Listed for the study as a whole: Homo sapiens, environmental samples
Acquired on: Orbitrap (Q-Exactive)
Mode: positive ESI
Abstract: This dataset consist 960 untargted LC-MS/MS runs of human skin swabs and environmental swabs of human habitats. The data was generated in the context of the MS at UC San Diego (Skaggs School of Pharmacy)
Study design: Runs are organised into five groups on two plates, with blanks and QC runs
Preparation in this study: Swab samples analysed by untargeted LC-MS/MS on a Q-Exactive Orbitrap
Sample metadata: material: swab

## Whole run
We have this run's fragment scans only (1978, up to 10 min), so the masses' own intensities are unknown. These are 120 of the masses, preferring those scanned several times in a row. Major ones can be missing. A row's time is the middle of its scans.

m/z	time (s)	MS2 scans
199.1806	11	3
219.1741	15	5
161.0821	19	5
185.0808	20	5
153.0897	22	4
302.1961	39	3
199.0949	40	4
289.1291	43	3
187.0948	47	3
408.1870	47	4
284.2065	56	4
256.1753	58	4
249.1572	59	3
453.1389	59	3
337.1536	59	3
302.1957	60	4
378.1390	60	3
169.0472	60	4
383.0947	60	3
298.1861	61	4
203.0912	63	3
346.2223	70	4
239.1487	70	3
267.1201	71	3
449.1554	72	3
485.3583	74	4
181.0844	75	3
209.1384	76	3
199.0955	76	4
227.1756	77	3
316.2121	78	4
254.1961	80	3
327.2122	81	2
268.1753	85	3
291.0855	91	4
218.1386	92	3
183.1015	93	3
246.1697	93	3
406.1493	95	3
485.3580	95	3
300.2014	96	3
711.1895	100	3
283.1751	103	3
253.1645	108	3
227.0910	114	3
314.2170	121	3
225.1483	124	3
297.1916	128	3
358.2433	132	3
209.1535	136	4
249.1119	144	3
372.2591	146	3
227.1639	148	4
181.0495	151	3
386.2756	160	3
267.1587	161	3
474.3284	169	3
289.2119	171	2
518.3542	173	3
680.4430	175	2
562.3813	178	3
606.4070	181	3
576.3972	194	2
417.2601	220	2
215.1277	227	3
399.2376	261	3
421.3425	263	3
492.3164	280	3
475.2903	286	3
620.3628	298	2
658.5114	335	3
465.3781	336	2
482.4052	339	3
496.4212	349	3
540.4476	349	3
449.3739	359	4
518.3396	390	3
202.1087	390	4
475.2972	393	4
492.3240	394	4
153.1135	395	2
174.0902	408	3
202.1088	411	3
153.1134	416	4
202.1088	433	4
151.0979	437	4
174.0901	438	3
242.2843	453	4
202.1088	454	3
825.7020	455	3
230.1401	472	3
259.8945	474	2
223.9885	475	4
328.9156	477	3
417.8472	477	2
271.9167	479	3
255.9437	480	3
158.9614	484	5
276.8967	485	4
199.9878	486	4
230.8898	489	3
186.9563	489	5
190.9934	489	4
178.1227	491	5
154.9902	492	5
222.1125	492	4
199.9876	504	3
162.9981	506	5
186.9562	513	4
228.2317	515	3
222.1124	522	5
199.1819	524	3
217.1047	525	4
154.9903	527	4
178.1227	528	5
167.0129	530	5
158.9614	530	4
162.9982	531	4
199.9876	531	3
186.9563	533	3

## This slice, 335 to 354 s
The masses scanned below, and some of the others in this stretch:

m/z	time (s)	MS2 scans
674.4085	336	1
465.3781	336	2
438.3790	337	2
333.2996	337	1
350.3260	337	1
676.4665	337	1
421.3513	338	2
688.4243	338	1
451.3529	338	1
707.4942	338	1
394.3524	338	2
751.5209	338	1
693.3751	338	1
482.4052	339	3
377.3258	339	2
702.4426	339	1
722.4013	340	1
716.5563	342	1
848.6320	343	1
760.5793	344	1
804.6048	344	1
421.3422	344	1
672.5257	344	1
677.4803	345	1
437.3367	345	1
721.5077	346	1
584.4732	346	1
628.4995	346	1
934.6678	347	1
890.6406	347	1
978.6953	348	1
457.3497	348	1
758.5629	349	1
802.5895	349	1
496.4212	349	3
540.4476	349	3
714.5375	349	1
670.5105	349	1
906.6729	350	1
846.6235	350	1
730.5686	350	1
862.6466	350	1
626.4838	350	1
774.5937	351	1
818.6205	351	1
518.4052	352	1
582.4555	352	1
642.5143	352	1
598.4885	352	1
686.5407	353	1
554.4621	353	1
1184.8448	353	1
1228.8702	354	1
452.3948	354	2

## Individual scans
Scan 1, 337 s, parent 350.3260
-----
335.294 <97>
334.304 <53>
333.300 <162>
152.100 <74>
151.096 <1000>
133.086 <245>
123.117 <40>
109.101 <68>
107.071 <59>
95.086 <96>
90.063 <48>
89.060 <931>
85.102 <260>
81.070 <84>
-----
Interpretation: [M+NH4]+ of C19H40O4; a weak lead is 2-[2-(2-tridecoxyethoxy)ethoxy]ethanol, CCCCCCCCCCCCCOCCOCCOCCO or something close to it.
Peak assignments:
  m/z 333.300 C19H41O4+ (loss of NH3)
  m/z 151.096 C6H15O4+
  m/z 123.117 C9H15+
  m/z 109.101 C8H13+
  m/z 107.071 C4H11O3+
  m/z 95.086 C7H11+
  m/z 85.102 C6H13+
  m/z 81.070 C6H9+

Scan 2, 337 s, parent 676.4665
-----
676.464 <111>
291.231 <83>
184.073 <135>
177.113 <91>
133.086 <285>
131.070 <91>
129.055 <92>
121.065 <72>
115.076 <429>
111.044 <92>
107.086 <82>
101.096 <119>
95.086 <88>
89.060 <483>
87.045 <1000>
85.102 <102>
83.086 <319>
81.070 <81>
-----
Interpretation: Small ions: 131.070 C6H11O3+, 129.055 C6H9O3+, 121.065 C8H9O+, 115.076 C6H11O2+, 111.044 C6H7O2+, 107.086 C8H11+, 101.096 C6H13O+, 95.086 C7H11+, 89.060 C4H9O2+, 87.045 C4H7O2+, 85.102 C6H13+, 83.086 C6H11+, 81.070 C6H9+. Possible markers: 89.060 (polyethylene glycol unit).

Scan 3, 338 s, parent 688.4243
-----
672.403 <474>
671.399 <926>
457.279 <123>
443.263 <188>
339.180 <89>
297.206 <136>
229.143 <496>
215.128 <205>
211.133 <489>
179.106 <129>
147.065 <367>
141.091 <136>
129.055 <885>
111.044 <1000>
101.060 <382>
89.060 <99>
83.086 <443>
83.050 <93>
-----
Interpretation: Likely formula C35H58O12 ([M+NH4]+, ion C35H62NO12+).
Peak assignments:
  m/z 443.263 C23H39O8+
  m/z 339.180 C18H27O6+
  m/z 229.143 C12H21O4+
  m/z 215.128 C11H19O4+
  m/z 211.133 C12H19O3+
  m/z 179.106 C11H15O2+
  m/z 147.065 C6H11O4+
  m/z 141.091 C8H13O2+
  m/z 129.055 C6H9O3+
  m/z 111.044 C6H7O2+
  m/z 101.060 C5H9O2+
  m/z 89.060 C4H9O2+
  m/z 83.086 C6H11+
  m/z 83.050 C5H7O+

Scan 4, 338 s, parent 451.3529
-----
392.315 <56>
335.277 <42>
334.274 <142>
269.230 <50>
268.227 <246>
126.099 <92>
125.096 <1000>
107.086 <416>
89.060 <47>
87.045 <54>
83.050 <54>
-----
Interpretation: Ion formula probably C26H47N2O4+. The call may need more than this one scan.
Peak assignments:
  m/z 334.274 C21H36NO2+
  m/z 268.227 C16H30NO2+
  m/z 125.096 C8H13O+
  m/z 107.086 C8H11+
  m/z 87.045 C4H7O2+
  m/z 83.050 C5H7O+

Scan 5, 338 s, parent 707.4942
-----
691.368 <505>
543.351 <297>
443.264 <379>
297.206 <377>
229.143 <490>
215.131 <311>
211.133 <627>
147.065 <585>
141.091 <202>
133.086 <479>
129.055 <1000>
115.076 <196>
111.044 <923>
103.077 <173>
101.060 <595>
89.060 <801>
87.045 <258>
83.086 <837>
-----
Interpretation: Small ions: 147.065 C6H11O4+, 141.091 C8H13O2+, 129.055 C6H9O3+, 115.076 C6H11O2+, 111.044 C6H7O2+, 101.060 C5H9O2+, 89.060 C4H9O2+, 87.045 C4H7O2+, 83.086 C6H11+. Possible markers: 89.060 (polyethylene glycol unit). Formula candidates: C38H67N4O8+, score 0.17.

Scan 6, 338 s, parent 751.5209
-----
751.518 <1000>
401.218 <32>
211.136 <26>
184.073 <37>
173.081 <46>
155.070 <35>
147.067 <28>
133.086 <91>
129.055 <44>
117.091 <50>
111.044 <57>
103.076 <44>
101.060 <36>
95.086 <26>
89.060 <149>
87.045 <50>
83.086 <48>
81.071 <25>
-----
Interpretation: Small ions: 173.081 C8H13O4+, 147.067 C7H7N4+, 129.055 C6H9O3+, 117.091 C6H13O2+, 111.044 C6H7O2+, 103.076 C5H11O2+, 101.060 C5H9O2+, 95.086 C7H11+, 89.060 C4H9O2+, 87.045 C4H7O2+, 83.086 C6H11+, 81.071 C6H9+. Possible markers: 89.060 (polyethylene glycol unit). Formula candidates: C40H71N4O9+, score 0.23.

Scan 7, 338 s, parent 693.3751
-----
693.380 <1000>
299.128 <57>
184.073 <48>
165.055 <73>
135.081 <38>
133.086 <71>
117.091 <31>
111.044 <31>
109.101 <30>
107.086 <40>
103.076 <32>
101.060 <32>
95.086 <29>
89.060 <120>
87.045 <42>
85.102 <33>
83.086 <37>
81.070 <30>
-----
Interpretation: Small ions: 135.081 C9H11O+, 117.091 C6H13O2+, 111.044 C6H7O2+, 109.101 C8H13+, 107.086 C8H11+, 103.076 C5H11O2+, 101.060 C5H9O2+, 95.086 C7H11+, 89.060 C4H9O2+, 87.045 C4H7O2+, 85.102 C6H13+, 83.086 C6H11+, 81.070 C6H9+. Possible markers: 89.060 (polyethylene glycol unit). Formula candidates: C37H58O10P+, score 0.33.

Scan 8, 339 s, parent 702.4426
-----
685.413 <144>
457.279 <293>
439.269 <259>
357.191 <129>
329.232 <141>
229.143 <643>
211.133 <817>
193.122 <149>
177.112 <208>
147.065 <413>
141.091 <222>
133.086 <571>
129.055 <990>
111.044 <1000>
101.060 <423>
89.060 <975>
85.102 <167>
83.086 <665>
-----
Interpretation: Formula candidates: C36H64NO12+, score 0.69. If right, neutral C36H60O12, [M+NH4]+. Assuming C36H64NO12+: fragment formulas: 457.279 C24H41O8+, 439.269 C24H39O7+, 357.191 C18H29O7+, 329.232 C18H33O5+, 229.143 C12H21O4+, 211.133 C12H19O3+, 193.122 C12H17O2+, 147.065 C6H11O4+, 141.091 C8H13O2+, 129.055 C6H9O3+, 111.044 C6H7O2+, 101.060 C5H9O2+, 89.060 C4H9O2+, 85.102 C6H13+, 83.086 C6H11+.

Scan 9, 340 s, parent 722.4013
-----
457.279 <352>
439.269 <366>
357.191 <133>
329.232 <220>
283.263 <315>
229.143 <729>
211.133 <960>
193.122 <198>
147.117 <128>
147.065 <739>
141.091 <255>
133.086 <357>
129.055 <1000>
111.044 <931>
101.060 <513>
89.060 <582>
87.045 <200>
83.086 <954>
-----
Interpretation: Small ions: 147.117 C11H15+, 141.091 C8H13O2+, 129.055 C6H9O3+, 111.044 C6H7O2+, 101.060 C5H9O2+, 89.060 C4H9O2+, 87.045 C4H7O2+, 83.086 C6H11+. Possible markers: 89.060 (polyethylene glycol unit).

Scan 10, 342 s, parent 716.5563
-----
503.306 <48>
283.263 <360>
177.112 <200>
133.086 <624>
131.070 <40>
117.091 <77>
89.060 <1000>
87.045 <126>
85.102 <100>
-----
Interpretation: Small ions: 117.091 C6H13O2+, 89.060 C4H9O2+, 87.045 C4H7O2+, 85.102 C6H13+. Possible markers: 89.060 (polyethylene glycol unit).

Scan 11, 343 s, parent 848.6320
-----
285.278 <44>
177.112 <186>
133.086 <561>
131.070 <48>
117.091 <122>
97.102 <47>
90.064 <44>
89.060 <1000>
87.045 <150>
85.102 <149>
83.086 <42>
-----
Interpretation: Likely formula C42H86O15 ([M+NH4]+, ion C42H90NO15+).
Chance of each structure for C42H86O15 [M+NH4]+:
  CCCCCCCCCCCCCCOCCOCCOCCOCCOCCOCCOCCOCCOCCOCCOCCOCCOCCOCCO (0.47)
  something else (0.53)
Peak assignments:
  m/z 285.278 C18H37O2+
  m/z 131.070 C6H11O3+
  m/z 117.091 C6H13O2+
  m/z 97.102 C7H13+
  m/z 89.060 C4H9O2+
  m/z 87.045 C4H7O2+
  m/z 85.102 C6H13+
  m/z 83.086 C6H11+

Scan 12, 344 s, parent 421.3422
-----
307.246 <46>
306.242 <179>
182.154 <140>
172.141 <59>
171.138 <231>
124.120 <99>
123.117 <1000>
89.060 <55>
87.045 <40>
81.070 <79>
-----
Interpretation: Formula candidates: C25H45N2O3+, score 0.77. If right, neutral C25H44N2O3, [M+H]+. Assuming C25H45N2O3+: peaks explained: 306.242 C19H32NO2+, 182.154 C11H20NO+, 171.138 C10H19O2+, 123.117 C9H15+, 87.045 C4H7O2+, 81.070 C6H9+.

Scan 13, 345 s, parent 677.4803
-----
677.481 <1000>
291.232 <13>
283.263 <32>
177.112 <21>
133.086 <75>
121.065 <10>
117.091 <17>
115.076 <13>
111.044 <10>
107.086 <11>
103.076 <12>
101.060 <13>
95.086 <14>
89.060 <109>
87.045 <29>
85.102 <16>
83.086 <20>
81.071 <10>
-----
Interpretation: Ion formula probably C34H70NaO11+. This ion alone may not settle the call.
Peak assignments:
  m/z 677.481 C34H70NaO11+ (precursor)
  m/z 291.232 C19H31O2+
  m/z 283.263 C18H35O2+
  m/z 121.065 C8H9O+
  m/z 117.091 C6H13O2+
  m/z 115.076 C6H11O2+
  m/z 111.044 C6H7O2+
  m/z 107.086 C8H11+
  m/z 103.076 C5H11O2+
  m/z 101.060 C5H9O2+
  m/z 95.086 C7H11+
  m/z 89.060 C4H9O2+
  m/z 87.045 C4H7O2+
  m/z 85.102 C6H13+
  m/z 83.086 C6H11+
  m/z 81.071 C6H9+

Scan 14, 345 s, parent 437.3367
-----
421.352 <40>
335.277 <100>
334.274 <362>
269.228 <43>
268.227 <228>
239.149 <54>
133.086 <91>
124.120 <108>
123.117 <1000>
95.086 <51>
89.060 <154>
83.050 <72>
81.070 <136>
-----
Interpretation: Ion formula probably C25H45N2O4+.
Peak assignments:
  m/z 334.274 C21H36NO2+
  m/z 268.227 C16H30NO2+
  m/z 123.117 C9H15+
  m/z 95.086 C7H11+
  m/z 83.050 C5H7O+
  m/z 81.070 C6H9+

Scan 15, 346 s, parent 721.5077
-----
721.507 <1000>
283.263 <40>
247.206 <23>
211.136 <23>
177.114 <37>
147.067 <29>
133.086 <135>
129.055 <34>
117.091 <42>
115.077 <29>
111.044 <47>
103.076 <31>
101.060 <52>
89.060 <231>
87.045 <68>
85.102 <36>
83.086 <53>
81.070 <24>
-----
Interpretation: Ion formula probably C36H74NaO12+. This ion alone may not settle the call.
Peak assignments:
  m/z 721.507 C36H74NaO12+ (precursor)
  m/z 283.263 C18H35O2+
  m/z 247.206 C17H27O+
  m/z 129.055 C6H9O3+
  m/z 117.091 C6H13O2+
  m/z 111.044 C6H7O2+
  m/z 103.076 C5H11O2+
  m/z 101.060 C5H9O2+
  m/z 89.060 C4H9O2+
  m/z 87.045 C4H7O2+
  m/z 85.102 C6H13+
  m/z 83.086 C6H11+
  m/z 81.070 C6H9+

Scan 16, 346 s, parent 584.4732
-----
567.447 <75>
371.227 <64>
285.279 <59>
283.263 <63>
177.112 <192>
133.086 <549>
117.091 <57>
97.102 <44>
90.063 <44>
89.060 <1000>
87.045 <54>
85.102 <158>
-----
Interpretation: [M+NH4]+ of C30H62O9; a weak lead is CCCCCCCCCCCCCCOCCOCCOCCOCCOCCOCCOCCOCCO or something close to it.
Peak assignments:
  m/z 567.447 C30H63O9+ (loss of NH3)
  m/z 371.227 C16H35O9+
  m/z 285.279 C18H37O2+
  m/z 283.263 C18H35O2+
  m/z 117.091 C6H13O2+
  m/z 97.102 C7H13+
  m/z 89.060 C4H9O2+
  m/z 87.045 C4H7O2+
  m/z 85.102 C6H13+

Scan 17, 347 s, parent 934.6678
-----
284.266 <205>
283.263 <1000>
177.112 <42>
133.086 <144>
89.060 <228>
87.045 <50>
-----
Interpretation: Likely CCCCCCCCCCCCCCCC(=O)OCCOCCOCCOCCOCCOCCOCCOCCOCCOCCOCCOCCOCCOCCOCCO or a close isomer (C46H92O17, [M+NH4]+).
Peak assignments:
  m/z 283.263 C18H35O2+
  m/z 89.060 C4H9O2+
  m/z 87.045 C4H7O2+

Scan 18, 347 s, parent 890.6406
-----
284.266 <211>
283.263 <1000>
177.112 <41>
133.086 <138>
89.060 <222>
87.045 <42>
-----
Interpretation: Likely CCCCCCCCCCCCCCCC(=O)OCCOCCOCCOCCOCCOCCOCCOCCOCCOCCOCCOCCOCCOCCO or a close isomer (C44H88O16, [M+NH4]+).
Peak assignments:
  m/z 283.263 C18H35O2+
  m/z 89.060 C4H9O2+
  m/z 87.045 C4H7O2+

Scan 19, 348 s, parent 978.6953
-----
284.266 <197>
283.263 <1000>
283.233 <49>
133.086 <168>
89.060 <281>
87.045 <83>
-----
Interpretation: Likely formula C48H96O18 ([M+NH4]+, ion C48H100NO18+).
Chance of each structure for C48H96O18 [M+NH4]+:
  CCCCCCCCCCCCCCCC(=O)OCCOCCOCCOCCOCCOCCOCCOCCOCCOCCOCCOCCOCCOCCOCCOCCO (in silico) (0.22)
  something else (0.78)
Peak assignments:
  m/z 283.263 C18H35O2+
  m/z 89.060 C4H9O2+
  m/z 87.045 C4H7O2+

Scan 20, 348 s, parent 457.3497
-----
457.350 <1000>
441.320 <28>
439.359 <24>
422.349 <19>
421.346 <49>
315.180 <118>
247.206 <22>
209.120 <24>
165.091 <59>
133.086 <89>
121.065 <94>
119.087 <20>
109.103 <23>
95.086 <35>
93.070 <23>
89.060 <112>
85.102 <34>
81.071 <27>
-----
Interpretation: Ion formula C24H50NaO6+; adduct and structure open. This ion alone may not settle the call.
Peak assignments:
  m/z 457.350 C24H50NaO6+ (precursor)
  m/z 441.320 C23H46NaO6+ (loss of CH4)
  m/z 247.206 C17H27O+
  m/z 165.091 C10H13O2+
  m/z 121.065 C8H9O+
  m/z 95.086 C7H11+
  m/z 93.070 C7H9+
  m/z 85.102 C6H13+
  m/z 81.071 C6H9+

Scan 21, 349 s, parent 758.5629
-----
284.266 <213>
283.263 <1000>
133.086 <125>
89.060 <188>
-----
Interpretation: Likely CCCCCCCCCCCCCCCC(=O)OCCOCCOCCOCCOCCOCCOCCOCCOCCOCCOCCO or a close isomer (C38H76O13, [M+NH4]+). Likely class: Fatty Acyls.
Peak assignments:
  m/z 283.263 C18H35O2+
  m/z 89.060 C4H9O2+

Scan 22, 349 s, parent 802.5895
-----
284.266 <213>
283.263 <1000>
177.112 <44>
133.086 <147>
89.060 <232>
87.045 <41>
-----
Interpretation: Likely CCCCCCCCCCCCCCCC(=O)OCCOCCOCCOCCOCCOCCOCCOCCOCCOCCOCCOCCO or a close isomer (C40H80O14, [M+NH4]+).
Peak assignments:
  m/z 283.263 C18H35O2+
  m/z 89.060 C4H9O2+
  m/z 87.045 C4H7O2+

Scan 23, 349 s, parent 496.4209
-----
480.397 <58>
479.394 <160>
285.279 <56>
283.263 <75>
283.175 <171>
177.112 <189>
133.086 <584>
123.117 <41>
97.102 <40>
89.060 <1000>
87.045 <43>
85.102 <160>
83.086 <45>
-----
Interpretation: Likely formula C26H54O7 ([M+NH4]+, ion C26H58NO7+).
Peak assignments:
  m/z 479.394 C26H55O7+ (loss of NH3)
  m/z 283.175 C12H27O7+
  m/z 123.117 C9H15+
  m/z 97.102 C7H13+
  m/z 87.045 C4H7O2+
  m/z 85.102 C6H13+
  m/z 83.086 C6H11+

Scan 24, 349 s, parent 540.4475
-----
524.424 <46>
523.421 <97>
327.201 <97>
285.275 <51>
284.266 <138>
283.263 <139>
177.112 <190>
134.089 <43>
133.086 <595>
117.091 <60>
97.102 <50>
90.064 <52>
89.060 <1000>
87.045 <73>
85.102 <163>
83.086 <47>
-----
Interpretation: [M+NH4]+ of C28H58O8; a weak lead is CCCCCCCCCCCCCCOCCOCCOCCOCCOCCOCCOCCO or something close to it.
Peak assignments:
  m/z 523.421 C28H59O8+ (loss of NH3)
  m/z 327.201 C14H31O8+
  m/z 283.263 C18H35O2+
  m/z 117.091 C6H13O2+
  m/z 97.102 C7H13+
  m/z 87.045 C4H7O2+
  m/z 85.102 C6H13+
  m/z 83.086 C6H11+

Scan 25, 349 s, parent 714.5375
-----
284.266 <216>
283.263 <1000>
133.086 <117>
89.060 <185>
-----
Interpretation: Likely CCCCCCCCCCCCCCCC(=O)OCCOCCOCCOCCOCCOCCOCCOCCOCCOCCO or a close isomer (C36H72O12, [M+NH4]+). Likely class: Fatty Acyls.
Peak assignments:
  m/z 283.263 C18H35O2+
  m/z 89.060 C4H9O2+

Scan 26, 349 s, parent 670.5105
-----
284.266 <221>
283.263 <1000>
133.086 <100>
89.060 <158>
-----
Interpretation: Likely CCCCCCCCCCCCCCCC(=O)OCCOCCOCCOCCOCCOCCOCCOCCOCCO or a close isomer (C34H68O11, [M+NH4]+).
Peak assignments:
  m/z 283.263 C18H35O2+
  m/z 89.060 C4H9O2+

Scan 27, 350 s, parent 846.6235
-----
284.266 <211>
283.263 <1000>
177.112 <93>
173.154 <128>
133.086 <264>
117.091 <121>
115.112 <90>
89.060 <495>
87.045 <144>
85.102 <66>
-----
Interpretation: Small ions: 173.154 C10H21O2+, 117.091 C6H13O2+, 115.112 C7H15O+, 89.060 C4H9O2+, 87.045 C4H7O2+, 85.102 C6H13+. Possible markers: 89.060 (polyethylene glycol unit). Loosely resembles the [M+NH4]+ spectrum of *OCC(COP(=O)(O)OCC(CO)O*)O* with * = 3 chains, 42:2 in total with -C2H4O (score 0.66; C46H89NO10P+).

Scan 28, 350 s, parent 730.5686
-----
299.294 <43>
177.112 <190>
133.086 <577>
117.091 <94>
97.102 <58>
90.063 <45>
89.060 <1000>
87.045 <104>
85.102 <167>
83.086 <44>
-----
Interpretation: [M+NH4]+ of C37H76O12; a weak lead is CCCCCCCCCCCCCCCOCCOCCOCCOCCOCCOCCOCCOCCOCCOCCOCCO or something close to it.
Chance of each structure for C37H76O12 [M+NH4]+:
  CCCCCCCCCCCCCCCOCCOCCOCCOCCOCCOCCOCCOCCOCCOCCOCCO (0.41)
  something else (0.59)
Peak assignments:
  m/z 299.294 C19H39O2+
  m/z 117.091 C6H13O2+
  m/z 97.102 C7H13+
  m/z 89.060 C4H9O2+
  m/z 87.045 C4H7O2+
  m/z 85.102 C6H13+
  m/z 83.086 C6H11+

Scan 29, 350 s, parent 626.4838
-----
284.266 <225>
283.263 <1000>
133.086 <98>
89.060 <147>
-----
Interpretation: Likely CCCCCCCCCCCCCCCC(=O)OCCOCCOCCOCCOCCOCCOCCOCCO or a close isomer (C32H64O10, [M+NH4]+).
Peak assignments:
  m/z 283.263 C18H35O2+
  m/z 89.060 C4H9O2+

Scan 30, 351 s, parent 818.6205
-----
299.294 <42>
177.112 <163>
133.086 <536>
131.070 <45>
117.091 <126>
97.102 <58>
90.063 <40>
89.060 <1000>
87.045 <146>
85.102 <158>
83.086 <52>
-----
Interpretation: Likely formula C41H84O14 ([M+NH4]+, ion C41H88NO14+).
Chance of each structure for C41H84O14 [M+NH4]+:
  CCCCCCCCCCCCCCCOCCOCCOCCOCCOCCOCCOCCOCCOCCOCCOCCOCCOCCO (0.50)
  something else (0.50)
Peak assignments:
  m/z 299.294 C19H39O2+
  m/z 131.070 C6H11O3+
  m/z 117.091 C6H13O2+
  m/z 97.102 C7H13+
  m/z 89.060 C4H9O2+
  m/z 87.045 C4H7O2+
  m/z 85.102 C6H13+
  m/z 83.086 C6H11+

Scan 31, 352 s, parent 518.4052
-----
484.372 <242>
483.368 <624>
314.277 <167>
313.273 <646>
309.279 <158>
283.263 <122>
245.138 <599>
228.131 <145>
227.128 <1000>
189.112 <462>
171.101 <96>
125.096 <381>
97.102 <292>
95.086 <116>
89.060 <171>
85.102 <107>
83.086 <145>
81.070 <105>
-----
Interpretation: Ion formula probably C28H56NO7+.
Peak assignments:
  m/z 483.368 C28H51O6+ (loss of H2O + NH3)
  m/z 313.273 C19H37O3+
  m/z 309.279 C20H37O2+
  m/z 245.138 C12H21O5+
  m/z 227.128 C12H19O4+
  m/z 189.112 C9H17O4+
  m/z 171.101 C9H15O3+
  m/z 125.096 C8H13O+
  m/z 97.102 C7H13+
  m/z 95.086 C7H11+
  m/z 85.102 C6H13+
  m/z 83.086 C6H11+
  m/z 81.070 C6H9+

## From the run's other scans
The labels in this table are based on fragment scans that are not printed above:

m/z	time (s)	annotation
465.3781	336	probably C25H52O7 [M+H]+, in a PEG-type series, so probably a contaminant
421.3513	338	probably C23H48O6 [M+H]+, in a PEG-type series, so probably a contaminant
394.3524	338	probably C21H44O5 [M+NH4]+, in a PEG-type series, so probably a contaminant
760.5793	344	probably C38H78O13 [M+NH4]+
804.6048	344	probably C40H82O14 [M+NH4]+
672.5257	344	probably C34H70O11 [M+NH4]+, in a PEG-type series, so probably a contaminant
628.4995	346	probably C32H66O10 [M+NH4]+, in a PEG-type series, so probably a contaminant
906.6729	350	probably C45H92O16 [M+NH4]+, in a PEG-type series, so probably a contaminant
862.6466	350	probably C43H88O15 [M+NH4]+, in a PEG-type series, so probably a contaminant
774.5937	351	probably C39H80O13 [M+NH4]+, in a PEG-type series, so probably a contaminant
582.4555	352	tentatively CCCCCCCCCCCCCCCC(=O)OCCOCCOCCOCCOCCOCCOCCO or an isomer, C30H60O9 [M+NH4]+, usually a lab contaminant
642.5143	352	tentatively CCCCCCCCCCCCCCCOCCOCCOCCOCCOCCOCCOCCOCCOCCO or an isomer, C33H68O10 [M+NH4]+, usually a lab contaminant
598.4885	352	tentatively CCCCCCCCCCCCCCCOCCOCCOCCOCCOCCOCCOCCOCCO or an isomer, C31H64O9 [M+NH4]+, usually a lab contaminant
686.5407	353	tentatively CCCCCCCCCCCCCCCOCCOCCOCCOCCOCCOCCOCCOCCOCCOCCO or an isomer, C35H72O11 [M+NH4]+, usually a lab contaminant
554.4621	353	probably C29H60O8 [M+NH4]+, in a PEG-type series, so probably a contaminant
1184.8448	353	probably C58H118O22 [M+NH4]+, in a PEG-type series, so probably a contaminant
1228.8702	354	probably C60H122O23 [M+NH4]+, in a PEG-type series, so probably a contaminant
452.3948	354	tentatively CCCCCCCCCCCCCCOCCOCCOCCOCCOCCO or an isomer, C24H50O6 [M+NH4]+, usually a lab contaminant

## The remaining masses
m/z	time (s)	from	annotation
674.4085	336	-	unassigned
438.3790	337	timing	probably [M+NH4]+ of the molecule that gives 421.3513 (C23H48O6), in a PEG-type series, so probably a contaminant
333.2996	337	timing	probably [M+H]+ of the molecule that gives 350.3260 (tentatively 2-[2-(2-tridecoxyethoxy)ethoxy]ethanol or an isomer), usually a lab contaminant
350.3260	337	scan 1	tentatively 2-[2-(2-tridecoxyethoxy)ethoxy]ethanol or an isomer, C19H40O4 [M+NH4]+, usually a lab contaminant
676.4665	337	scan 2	unassigned
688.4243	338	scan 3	probably C35H58O12 [M+NH4]+
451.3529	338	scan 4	tentatively C26H47N2O4+
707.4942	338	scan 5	unassigned
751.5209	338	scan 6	unassigned
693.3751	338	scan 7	unassigned
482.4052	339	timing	probably [M+NH4]+ of the molecule that gives 465.3781 (C25H52O7), in a PEG-type series, so probably a contaminant
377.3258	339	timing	probably [M+H]+ of the molecule that gives 394.3524 (C21H44O5), in a PEG-type series, so probably a contaminant
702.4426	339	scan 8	unassigned
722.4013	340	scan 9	unassigned
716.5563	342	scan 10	unassigned
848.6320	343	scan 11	probably C42H86O15 [M+NH4]+
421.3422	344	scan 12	unassigned
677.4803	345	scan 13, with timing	probably [M+Na]+ of the molecule that gives 672.5257 (C34H70O11), in a PEG-type series, so probably a contaminant
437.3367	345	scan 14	tentatively C25H45N2O4+
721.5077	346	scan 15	tentatively C36H74NaO12+
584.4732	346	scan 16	tentatively CCCCCCCCCCCCCCOCCOCCOCCOCCOCCOCCOCCOCCO or an isomer, C30H62O9 [M+NH4]+, usually a lab contaminant
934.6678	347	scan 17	likely CCCCCCCCCCCCCCCC(=O)OCCOCCOCCOCCOCCOCCOCCOCCOCCOCCOCCOCCOCCOCCOCCO or an isomer, C46H92O17 [M+NH4]+, usually a lab contaminant
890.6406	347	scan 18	likely CCCCCCCCCCCCCCCC(=O)OCCOCCOCCOCCOCCOCCOCCOCCOCCOCCOCCOCCOCCOCCO or an isomer, C44H88O16 [M+NH4]+, usually a lab contaminant
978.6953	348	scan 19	probably C48H96O18 [M+NH4]+
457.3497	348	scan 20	probably C24H50NaO6+
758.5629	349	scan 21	likely CCCCCCCCCCCCCCCC(=O)OCCOCCOCCOCCOCCOCCOCCOCCOCCOCCOCCO or an isomer, C38H76O13 [M+NH4]+, usually a lab contaminant
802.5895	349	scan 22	likely CCCCCCCCCCCCCCCC(=O)OCCOCCOCCOCCOCCOCCOCCOCCOCCOCCOCCOCCO or an isomer, C40H80O14 [M+NH4]+, usually a lab contaminant
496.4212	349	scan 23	probably C26H54O7 [M+NH4]+, in a PEG-type series, so probably a contaminant
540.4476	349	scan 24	tentatively CCCCCCCCCCCCCCOCCOCCOCCOCCOCCOCCOCCO or an isomer, C28H58O8 [M+NH4]+, usually a lab contaminant
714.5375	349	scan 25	likely CCCCCCCCCCCCCCCC(=O)OCCOCCOCCOCCOCCOCCOCCOCCOCCOCCO or an isomer, C36H72O12 [M+NH4]+, usually a lab contaminant
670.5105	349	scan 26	likely CCCCCCCCCCCCCCCC(=O)OCCOCCOCCOCCOCCOCCOCCOCCOCCO or an isomer, C34H68O11 [M+NH4]+, usually a lab contaminant
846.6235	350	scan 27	unassigned
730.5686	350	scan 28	tentatively CCCCCCCCCCCCCCCOCCOCCOCCOCCOCCOCCOCCOCCOCCOCCOCCO or an isomer, C37H76O12 [M+NH4]+, usually a lab contaminant
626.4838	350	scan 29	likely CCCCCCCCCCCCCCCC(=O)OCCOCCOCCOCCOCCOCCOCCOCCO or an isomer, C32H64O10 [M+NH4]+, usually a lab contaminant
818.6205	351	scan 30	probably C41H84O14 [M+NH4]+, in a PEG-type series, so probably a contaminant
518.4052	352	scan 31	tentatively C28H56NO7+

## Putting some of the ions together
- At 336 s, 2 masses probably come from one molecule, C25H52O7, in a PEG-type series, so probably a contaminant: 465.3781 [M+H]+ and 482.4052 [M+NH4]+.
- At 337 s, 2 masses probably come from one molecule, tentatively 2-[2-(2-tridecoxyethoxy)ethoxy]ethanol or an isomer (C19H40O4), usually a lab contaminant: 350.3260 [M+NH4]+ and 333.2996 [M+H]+.
- At 338 s, 2 masses probably come from one molecule, C23H48O6, in a PEG-type series, so probably a contaminant: 421.3513 [M+H]+ and 438.3790 [M+NH4]+.
- At 338 s, 2 masses probably come from one molecule, C21H44O5, in a PEG-type series, so probably a contaminant: 394.3524 [M+NH4]+ and 377.3258 [M+H]+.
- At 344 s, 2 masses probably come from one molecule, C34H70O11, in a PEG-type series, so probably a contaminant: 672.5257 [M+NH4]+ and 677.4803 [M+Na]+.